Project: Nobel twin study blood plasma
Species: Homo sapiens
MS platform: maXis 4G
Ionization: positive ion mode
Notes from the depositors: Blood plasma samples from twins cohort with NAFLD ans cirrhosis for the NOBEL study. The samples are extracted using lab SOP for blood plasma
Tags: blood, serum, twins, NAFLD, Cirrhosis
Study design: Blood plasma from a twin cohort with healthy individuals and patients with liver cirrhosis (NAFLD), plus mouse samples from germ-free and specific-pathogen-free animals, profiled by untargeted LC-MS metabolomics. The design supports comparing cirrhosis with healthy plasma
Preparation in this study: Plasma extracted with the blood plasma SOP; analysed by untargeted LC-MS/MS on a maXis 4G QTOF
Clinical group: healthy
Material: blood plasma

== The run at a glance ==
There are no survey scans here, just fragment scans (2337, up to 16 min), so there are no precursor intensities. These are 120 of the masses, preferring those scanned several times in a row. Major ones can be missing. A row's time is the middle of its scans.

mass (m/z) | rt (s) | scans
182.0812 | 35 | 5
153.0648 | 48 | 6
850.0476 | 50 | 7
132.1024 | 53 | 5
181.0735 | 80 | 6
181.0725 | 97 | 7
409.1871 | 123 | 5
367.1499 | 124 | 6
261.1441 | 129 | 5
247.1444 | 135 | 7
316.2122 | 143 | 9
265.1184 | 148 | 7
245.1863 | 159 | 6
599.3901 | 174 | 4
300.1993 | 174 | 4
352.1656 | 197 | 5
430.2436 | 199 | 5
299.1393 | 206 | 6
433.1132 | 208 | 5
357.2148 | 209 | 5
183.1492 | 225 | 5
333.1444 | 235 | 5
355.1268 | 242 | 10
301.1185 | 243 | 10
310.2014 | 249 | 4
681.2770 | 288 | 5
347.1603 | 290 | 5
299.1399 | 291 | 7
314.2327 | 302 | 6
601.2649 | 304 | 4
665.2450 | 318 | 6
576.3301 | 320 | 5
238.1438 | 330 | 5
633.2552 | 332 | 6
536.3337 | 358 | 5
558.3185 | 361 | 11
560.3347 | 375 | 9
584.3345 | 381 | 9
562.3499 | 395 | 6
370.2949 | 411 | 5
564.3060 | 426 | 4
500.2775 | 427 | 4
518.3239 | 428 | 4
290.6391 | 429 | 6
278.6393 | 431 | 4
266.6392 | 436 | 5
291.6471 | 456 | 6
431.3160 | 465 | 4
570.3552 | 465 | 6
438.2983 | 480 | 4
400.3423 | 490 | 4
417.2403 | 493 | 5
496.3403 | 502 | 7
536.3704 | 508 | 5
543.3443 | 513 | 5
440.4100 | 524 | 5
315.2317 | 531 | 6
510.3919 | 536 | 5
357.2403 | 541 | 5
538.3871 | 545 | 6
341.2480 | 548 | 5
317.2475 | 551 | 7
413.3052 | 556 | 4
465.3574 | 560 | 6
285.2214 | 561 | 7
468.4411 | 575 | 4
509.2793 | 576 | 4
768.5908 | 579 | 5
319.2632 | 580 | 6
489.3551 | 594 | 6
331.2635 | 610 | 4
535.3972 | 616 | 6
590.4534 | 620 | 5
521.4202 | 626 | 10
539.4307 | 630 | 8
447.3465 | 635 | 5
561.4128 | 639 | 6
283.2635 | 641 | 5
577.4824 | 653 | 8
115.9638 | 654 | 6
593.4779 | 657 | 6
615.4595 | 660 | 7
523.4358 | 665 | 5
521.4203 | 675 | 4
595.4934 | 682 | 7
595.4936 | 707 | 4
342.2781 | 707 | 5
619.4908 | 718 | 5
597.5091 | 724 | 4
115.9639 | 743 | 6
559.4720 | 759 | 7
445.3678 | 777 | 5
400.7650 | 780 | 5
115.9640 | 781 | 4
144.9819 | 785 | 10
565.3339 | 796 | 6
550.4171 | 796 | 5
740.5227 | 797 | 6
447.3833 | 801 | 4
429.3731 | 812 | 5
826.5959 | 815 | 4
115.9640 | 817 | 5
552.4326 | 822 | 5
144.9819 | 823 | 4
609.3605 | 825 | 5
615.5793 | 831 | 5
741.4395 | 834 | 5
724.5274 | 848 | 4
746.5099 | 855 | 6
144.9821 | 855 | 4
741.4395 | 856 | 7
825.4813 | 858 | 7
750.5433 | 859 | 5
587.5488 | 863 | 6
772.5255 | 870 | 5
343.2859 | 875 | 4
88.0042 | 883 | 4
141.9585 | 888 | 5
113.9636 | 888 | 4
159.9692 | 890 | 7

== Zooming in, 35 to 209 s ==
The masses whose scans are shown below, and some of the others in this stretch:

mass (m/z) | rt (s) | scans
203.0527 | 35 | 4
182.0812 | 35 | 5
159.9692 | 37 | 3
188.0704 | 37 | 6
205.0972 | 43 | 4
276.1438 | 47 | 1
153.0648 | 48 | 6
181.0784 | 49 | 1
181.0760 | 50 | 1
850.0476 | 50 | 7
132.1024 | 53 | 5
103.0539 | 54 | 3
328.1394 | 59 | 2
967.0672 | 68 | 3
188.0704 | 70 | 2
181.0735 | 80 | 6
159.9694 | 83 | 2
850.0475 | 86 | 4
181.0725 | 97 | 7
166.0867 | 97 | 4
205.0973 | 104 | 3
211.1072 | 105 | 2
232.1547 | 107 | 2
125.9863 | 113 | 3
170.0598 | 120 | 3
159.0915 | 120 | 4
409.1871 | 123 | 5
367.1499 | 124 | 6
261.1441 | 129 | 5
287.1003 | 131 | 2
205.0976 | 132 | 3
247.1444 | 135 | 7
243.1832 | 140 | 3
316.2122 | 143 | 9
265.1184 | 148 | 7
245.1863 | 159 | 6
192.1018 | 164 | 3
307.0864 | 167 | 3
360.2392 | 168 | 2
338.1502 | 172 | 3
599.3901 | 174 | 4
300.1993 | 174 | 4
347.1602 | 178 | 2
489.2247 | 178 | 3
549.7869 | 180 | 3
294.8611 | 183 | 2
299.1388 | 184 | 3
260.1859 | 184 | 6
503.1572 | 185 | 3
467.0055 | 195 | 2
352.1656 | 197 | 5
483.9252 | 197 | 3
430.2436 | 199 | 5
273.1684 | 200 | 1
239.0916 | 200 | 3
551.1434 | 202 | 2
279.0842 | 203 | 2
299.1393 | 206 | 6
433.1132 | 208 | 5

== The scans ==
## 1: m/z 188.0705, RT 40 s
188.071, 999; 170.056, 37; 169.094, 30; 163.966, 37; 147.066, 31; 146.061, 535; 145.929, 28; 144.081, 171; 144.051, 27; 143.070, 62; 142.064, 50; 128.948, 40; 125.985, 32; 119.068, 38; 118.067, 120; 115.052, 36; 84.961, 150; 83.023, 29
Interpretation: Ion formula C11H10NO2+; adduct and structure open.

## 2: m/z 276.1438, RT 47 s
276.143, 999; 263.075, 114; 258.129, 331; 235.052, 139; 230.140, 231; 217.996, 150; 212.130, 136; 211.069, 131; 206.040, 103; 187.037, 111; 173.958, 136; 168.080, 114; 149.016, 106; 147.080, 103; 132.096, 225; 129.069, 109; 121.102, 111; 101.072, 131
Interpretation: Ion formula C12H22NO6+; adduct and structure open. This scan alone may not settle the call.

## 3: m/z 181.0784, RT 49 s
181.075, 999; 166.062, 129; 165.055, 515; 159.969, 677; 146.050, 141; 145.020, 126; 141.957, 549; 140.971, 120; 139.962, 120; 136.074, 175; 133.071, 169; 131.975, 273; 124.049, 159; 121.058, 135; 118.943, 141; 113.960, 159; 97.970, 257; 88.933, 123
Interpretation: Mass differences fit C2H4O2 to 121.058.

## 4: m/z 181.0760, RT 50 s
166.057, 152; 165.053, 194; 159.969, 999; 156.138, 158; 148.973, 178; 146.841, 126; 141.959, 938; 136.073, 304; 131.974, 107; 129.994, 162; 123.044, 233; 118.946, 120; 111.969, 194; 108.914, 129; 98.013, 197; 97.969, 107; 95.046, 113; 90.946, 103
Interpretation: Unassigned.

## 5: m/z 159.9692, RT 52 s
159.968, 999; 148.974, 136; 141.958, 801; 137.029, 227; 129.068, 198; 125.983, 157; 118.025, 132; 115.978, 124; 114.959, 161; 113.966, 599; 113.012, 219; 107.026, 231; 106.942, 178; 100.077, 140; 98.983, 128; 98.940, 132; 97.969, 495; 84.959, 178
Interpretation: Likely inorganic or metal-containing ion.

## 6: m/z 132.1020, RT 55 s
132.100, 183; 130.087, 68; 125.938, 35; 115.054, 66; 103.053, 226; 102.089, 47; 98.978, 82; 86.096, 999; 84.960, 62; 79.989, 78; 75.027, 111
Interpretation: C6H14NO2+; most likely C6H13NO2 as [M+H]+. No structure assigned. This scan alone may not settle the call.
Annotated peaks: m/z 86.096 C5H12N+ (CH2O2 lost); m/z 132.100 precursor
Ranked candidates for C6H13NO2 [M+H]+: Isoleucine, CCC(C)C(N)C(=O)O: 0.19; Leucine, CC(C)CC(N)C(=O)O: 0.04; not listed: 0.77

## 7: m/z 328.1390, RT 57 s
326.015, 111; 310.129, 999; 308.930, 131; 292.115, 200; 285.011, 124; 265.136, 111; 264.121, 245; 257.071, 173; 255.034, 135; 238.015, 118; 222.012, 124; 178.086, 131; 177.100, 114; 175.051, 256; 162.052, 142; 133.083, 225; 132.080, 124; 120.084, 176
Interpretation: Ion formula C15H22NO7+; adduct and structure open.

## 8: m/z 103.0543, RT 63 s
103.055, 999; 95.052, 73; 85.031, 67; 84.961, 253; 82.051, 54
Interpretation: Ion formula C8H7+; adduct and structure open. May be an in-source fragment.

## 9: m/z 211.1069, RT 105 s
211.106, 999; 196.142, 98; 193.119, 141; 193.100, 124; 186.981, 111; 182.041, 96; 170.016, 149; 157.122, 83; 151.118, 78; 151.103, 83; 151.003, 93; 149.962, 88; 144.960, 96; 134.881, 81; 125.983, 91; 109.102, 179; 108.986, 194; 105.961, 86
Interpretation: Fragments with one fitting formula: 109.102 C8H13+.

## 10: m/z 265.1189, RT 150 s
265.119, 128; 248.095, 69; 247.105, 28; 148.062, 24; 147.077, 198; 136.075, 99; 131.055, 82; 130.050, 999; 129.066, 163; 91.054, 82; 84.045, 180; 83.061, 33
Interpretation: [M+H]+, C13H16N2O4, c1(CC(O)=NC(CCC(=N)O)C(=O)O)ccccc1, Phenylacetylglutamine [level 2].
Annotated peaks: m/z 83.061 C4H7N2+ (C9H10O4 lost); m/z 84.045 C4H6NO+ (C9H11NO3 lost); m/z 91.054 C7H7+ benzyl/tropylium; m/z 129.066 C5H9N2O2+ (C8H8O2 lost); m/z 130.050 C5H8NO3+ from *C(CCC(=N)O)C(=O)O; m/z 136.075 C8H10NO+ from *N=C(O)Cc1ccccc1; m/z 147.077 C5H11N2O3+ (C8H6O lost); m/z 265.119 precursor

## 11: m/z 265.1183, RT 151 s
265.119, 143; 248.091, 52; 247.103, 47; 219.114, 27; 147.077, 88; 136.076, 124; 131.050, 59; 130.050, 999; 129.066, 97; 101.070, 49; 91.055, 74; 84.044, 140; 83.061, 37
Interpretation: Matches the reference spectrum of Phenylacetylglutamine. Formula C13H16N2O4, ion [M+H]+, structure N=C(O)CCC(N=C(O)Cc1ccccc1)C(=O)O.
Annotated peaks: m/z 83.061 C4H7N2+ (C9H10O4 lost); m/z 84.044 C4H6NO+ (C9H11NO3 lost); m/z 91.055 C7H7+ benzyl/tropylium; m/z 101.070 C4H9N2O+ (C9H8O3 lost); m/z 129.066 C5H9N2O2+ (C8H8O2 lost); m/z 130.050 C5H8NO3+ from *C(CCC(=N)O)C(=O)O; m/z 136.076 C8H10NO+ from *N=C(O)Cc1ccccc1; m/z 147.077 C5H11N2O3+ (C8H6O lost); m/z 219.114 C12H15N2O2+ (CH2O2 lost); m/z 248.091 C13H14NO4+ (NH3 lost); m/z 265.119 precursor

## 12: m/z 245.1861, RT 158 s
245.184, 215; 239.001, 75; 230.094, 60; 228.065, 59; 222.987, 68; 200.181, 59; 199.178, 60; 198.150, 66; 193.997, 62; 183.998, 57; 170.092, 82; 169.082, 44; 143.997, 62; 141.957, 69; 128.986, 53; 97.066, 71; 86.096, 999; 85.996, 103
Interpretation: C12H25N2O3+; most likely C12H24N2O3 as [M+H]+. No structure assigned. Likely class: Carboxylic acids and derivatives.
Annotated peaks: m/z 86.096 C5H12N+ (C7H13NO3 lost); m/z 245.184 precursor
Ranked candidates for C12H24N2O3 [M+H]+: Leucylleucine, CC(C)CC(N)C(=O)NC(CC(C)C)C(=O)O: 0.12; H-Leu-Ile-OH, CCC(C)C(NC(=O)C(N)CC(C)C)C(=O)O: 0.09; H-Ile-Leu-OH, CCC(C)C(N)C(=O)NC(CC(C)C)C(=O)O: 0.04; Isoleucylisoleucine, CCC(C)C(N)C(=O)NC(C(=O)O)C(C)CC: 0.03; not listed: 0.72

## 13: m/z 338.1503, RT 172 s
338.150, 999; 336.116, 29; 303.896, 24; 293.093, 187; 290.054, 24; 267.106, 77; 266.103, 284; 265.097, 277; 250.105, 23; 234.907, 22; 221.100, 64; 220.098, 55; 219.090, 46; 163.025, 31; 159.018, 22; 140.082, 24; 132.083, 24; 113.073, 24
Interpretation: Ion formula C19H20N3O3+; adduct and structure open.

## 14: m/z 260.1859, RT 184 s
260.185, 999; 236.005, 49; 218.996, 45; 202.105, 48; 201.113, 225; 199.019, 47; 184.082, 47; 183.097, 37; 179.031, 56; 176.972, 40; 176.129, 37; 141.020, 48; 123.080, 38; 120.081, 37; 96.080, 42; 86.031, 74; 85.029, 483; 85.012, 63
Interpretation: Ion formula C13H26NO4+; adduct and structure open.
Annotated peaks: m/z 85.029 C4H5O2+ (C9H21NO2 lost); m/z 96.080 C6H10N+ (C7H16O4 lost); m/z 120.081 C8H10N+; m/z 123.080 C8H11O+; m/z 201.113 C10H17O4+ (C3H9N lost); m/z 260.185 precursor

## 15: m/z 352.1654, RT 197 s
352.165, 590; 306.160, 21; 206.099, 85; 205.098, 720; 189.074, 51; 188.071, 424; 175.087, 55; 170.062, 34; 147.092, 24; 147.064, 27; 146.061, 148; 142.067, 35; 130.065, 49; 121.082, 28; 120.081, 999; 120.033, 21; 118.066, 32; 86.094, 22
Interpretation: Level 2: H-phe-trp-oh | C20H21N3O3 | [M+H]+ | NC(Cc1ccccc1)C(=O)NC(Cc1c[nH]c2ccccc12)C(=O)O Isomers are not excluded.
Annotated peaks: m/z 120.081 C8H10N+ phenylalanine immonium; m/z 130.065 C9H8N+ indolylmethyl (quinolinium); m/z 146.061 C9H8NO+; m/z 147.092 C9H11N2+; m/z 175.087 C10H11N2O+ (C10H11NO2 lost); m/z 188.071 C11H10NO2+ from *C(Cc1c[nH]c2ccccc12)C(=O)O; m/z 205.098 C11H13N2O2+ from *NC(Cc1c[nH]c2ccccc12)C(=O)O; m/z 306.160 C19H20N3O+ (CH2O2 lost); m/z 352.165 precursor

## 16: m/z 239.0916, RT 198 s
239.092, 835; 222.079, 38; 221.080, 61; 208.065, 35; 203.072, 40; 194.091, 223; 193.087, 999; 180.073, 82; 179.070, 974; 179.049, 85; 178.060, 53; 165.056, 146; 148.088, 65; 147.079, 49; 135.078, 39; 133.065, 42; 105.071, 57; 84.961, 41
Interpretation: C12H15O5+; most likely C12H14O5 as [M+H]+. No structure assigned. This scan alone may not settle the call.
Annotated peaks: m/z 133.065 C9H9O+ (C3H6O4 lost); m/z 179.070 C10H11O3+ (C2H4O2 lost); m/z 193.087 C11H13O3+ (CH2O2 lost); m/z 221.080 C12H13O4+ (H2O lost); m/z 239.092 precursor
Ranked candidates for C12H14O5 [M+H]+: 3-carboxy-4-methyl-5-propylene-2-furanpropanoic acid, CC=Cc1oc(CCC(=O)O)c(C(=O)O)c1C: 0.19; 3,4-dimethyl-5-carboxyethyl-2-furanacrylic acid, Cc1c(C=CC(=O)O)oc(CCC(=O)O)c1C: 0.04; not listed: 0.77

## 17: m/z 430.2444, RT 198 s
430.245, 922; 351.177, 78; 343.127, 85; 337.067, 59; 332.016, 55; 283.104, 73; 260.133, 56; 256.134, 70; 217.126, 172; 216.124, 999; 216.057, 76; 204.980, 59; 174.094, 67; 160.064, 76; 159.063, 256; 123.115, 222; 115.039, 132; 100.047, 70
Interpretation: Ion formula probably C21H36NO8+. This scan alone may not settle the call.
Annotated peaks: m/z 115.039 C5H7O3+; m/z 216.124 C10H18NO4+; m/z 430.245 precursor

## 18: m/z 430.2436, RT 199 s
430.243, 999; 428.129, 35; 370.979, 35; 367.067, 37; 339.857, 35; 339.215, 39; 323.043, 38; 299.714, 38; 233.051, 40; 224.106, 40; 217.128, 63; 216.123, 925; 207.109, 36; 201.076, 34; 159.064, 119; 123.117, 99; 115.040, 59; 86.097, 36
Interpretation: Ion formula probably C21H36NO8+.
Annotated peaks: m/z 115.040 C5H7O3+; m/z 123.117 C9H15+; m/z 216.123 C10H18NO4+; m/z 224.106 C15H14NO+; m/z 430.243 precursor

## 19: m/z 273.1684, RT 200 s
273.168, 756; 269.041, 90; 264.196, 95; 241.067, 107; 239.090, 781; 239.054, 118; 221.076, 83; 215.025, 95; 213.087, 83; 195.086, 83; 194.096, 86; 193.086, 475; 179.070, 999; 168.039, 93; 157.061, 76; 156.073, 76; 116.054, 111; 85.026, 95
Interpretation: Not annotated.

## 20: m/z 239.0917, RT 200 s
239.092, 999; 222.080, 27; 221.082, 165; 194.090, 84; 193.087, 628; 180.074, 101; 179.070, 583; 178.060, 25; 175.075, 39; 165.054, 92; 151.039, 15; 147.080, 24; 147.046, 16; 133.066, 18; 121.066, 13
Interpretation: C12H15O5+; most likely C12H14O5 as [M+H]+. No structure assigned.
Annotated peaks: m/z 165.054 C9H9O3+ (C3H6O2 lost); m/z 175.075 C11H11O2+ (CH2O2 + H2O lost); m/z 179.070 C10H11O3+ (C2H4O2 lost); m/z 193.087 C11H13O3+ (CH2O2 lost); m/z 221.082 C12H13O4+ (H2O lost); m/z 239.092 precursor
Ranked candidates for C12H14O5 [M+H]+: 3-carboxy-4-methyl-5-propylene-2-furanpropanoic acid, CC=Cc1oc(CCC(=O)O)c(C(=O)O)c1C: 0.32; 3,4-dimethyl-5-carboxyethyl-2-furanacrylic acid, Cc1c(C=CC(=O)O)oc(CCC(=O)O)c1C: 0.05; not listed: 0.63

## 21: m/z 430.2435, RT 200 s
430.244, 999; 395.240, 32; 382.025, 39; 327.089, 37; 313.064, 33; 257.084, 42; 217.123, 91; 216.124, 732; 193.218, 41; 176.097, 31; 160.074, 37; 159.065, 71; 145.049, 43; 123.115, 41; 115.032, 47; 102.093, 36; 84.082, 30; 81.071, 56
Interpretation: Ion formula probably C21H36NO8+.

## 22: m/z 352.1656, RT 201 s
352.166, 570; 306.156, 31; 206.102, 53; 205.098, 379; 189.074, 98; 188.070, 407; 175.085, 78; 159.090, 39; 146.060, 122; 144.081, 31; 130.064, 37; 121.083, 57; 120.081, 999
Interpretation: Level 2: H-phe-trp-oh | C20H21N3O3 | [M+H]+ | NC(Cc1ccccc1)C(=O)NC(Cc1c[nH]c2ccccc12)C(=O)O Stereochemistry is not determined.
Annotated peaks: m/z 120.081 C8H10N+ phenylalanine immonium; m/z 130.064 C9H8N+ indolylmethyl (quinolinium); m/z 144.081 C10H10N+; m/z 146.060 C9H8NO+; m/z 188.070 C11H10NO2+ from *C(Cc1c[nH]c2ccccc12)C(=O)O; m/z 205.098 C11H13N2O2+ from *NC(Cc1c[nH]c2ccccc12)C(=O)O; m/z 352.166 precursor

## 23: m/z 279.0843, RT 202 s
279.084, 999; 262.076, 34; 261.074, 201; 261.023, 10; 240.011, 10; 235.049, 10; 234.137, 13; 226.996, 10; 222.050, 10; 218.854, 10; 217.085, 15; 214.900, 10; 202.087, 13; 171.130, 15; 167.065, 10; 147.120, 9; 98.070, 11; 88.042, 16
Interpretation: Ion formula probably C12H16NaO6+.
Annotated peaks: m/z 261.074 C12H14NaO5+ (H2O lost); m/z 279.084 precursor

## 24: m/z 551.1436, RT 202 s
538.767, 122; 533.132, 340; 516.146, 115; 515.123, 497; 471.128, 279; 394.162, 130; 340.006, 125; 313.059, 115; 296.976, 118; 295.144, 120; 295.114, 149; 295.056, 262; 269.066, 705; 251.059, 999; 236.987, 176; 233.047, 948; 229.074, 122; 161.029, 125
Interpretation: Best formula C22H21F3N8O4S as [M+H]+; not identified further.
Annotated peaks: m/z 161.029 C4H6FN4S+; m/z 515.123 C22H18F3N8O2S+ (2 H2O lost); m/z 533.132 C22H20F3N8O3S+ (H2O lost)

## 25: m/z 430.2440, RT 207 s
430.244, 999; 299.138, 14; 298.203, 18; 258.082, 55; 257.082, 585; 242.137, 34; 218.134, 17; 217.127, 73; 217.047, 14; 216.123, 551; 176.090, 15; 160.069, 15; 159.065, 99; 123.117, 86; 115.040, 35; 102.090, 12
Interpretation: Ion formula probably C21H36NO8+. This scan alone may not settle the call.
Annotated peaks: m/z 115.040 C5H7O3+; m/z 123.117 C9H15+; m/z 159.065 C7H11O4+; m/z 216.123 C10H18NO4+; m/z 430.244 precursor

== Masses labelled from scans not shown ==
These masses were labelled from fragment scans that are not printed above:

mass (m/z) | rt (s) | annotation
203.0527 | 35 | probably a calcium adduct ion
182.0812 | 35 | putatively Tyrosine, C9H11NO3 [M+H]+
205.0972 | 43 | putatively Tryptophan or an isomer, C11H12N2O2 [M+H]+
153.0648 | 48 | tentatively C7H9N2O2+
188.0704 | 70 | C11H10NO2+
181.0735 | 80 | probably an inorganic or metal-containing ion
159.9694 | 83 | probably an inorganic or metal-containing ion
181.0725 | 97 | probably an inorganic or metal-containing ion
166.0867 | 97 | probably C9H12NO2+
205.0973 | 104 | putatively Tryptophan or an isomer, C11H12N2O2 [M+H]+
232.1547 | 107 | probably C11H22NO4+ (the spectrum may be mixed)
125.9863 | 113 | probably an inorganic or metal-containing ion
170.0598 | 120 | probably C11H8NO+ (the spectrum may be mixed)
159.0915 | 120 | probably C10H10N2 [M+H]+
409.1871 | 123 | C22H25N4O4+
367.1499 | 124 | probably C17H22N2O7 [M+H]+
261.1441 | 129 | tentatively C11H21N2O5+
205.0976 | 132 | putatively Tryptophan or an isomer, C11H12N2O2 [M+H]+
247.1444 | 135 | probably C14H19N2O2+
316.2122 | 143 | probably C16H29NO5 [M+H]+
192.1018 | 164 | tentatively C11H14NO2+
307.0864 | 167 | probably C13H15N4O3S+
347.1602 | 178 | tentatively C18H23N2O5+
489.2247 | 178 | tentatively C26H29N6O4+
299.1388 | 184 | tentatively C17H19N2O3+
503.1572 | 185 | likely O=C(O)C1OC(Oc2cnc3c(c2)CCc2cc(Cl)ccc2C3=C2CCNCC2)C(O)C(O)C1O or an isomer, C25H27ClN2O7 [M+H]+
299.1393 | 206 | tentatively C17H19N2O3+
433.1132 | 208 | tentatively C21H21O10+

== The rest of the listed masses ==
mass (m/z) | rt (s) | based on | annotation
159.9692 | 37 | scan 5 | probably an inorganic or metal-containing ion
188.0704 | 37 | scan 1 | probably C11H10NO2+
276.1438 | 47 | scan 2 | probably C12H22NO6+
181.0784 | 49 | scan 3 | unknown
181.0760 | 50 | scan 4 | unknown
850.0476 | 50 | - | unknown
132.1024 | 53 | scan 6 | probably C6H13NO2 [M+H]+
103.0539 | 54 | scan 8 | probably C8H7+
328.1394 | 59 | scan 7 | probably C15H22NO7+
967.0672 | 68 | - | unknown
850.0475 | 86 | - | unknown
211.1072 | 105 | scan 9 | unknown
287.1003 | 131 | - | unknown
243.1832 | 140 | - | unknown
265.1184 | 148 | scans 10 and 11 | putatively Phenylacetylglutamine, C13H16N2O4 [M+H]+
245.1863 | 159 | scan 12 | probably C12H24N2O3 [M+H]+
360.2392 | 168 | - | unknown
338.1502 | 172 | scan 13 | probably C19H20N3O3+
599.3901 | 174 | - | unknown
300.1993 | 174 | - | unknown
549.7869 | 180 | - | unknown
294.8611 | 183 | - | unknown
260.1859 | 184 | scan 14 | C13H26NO4+
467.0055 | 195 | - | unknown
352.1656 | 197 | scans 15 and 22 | putatively H-phe-trp-oh, C20H21N3O3 [M+H]+
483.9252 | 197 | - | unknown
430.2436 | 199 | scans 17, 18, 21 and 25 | tentatively C21H36NO8+
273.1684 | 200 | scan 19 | unknown
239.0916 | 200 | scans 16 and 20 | probably C12H14O5 [M+H]+
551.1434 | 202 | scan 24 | probably C22H21F3N8O4S [M+H]+
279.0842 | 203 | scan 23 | tentatively C12H16NaO6+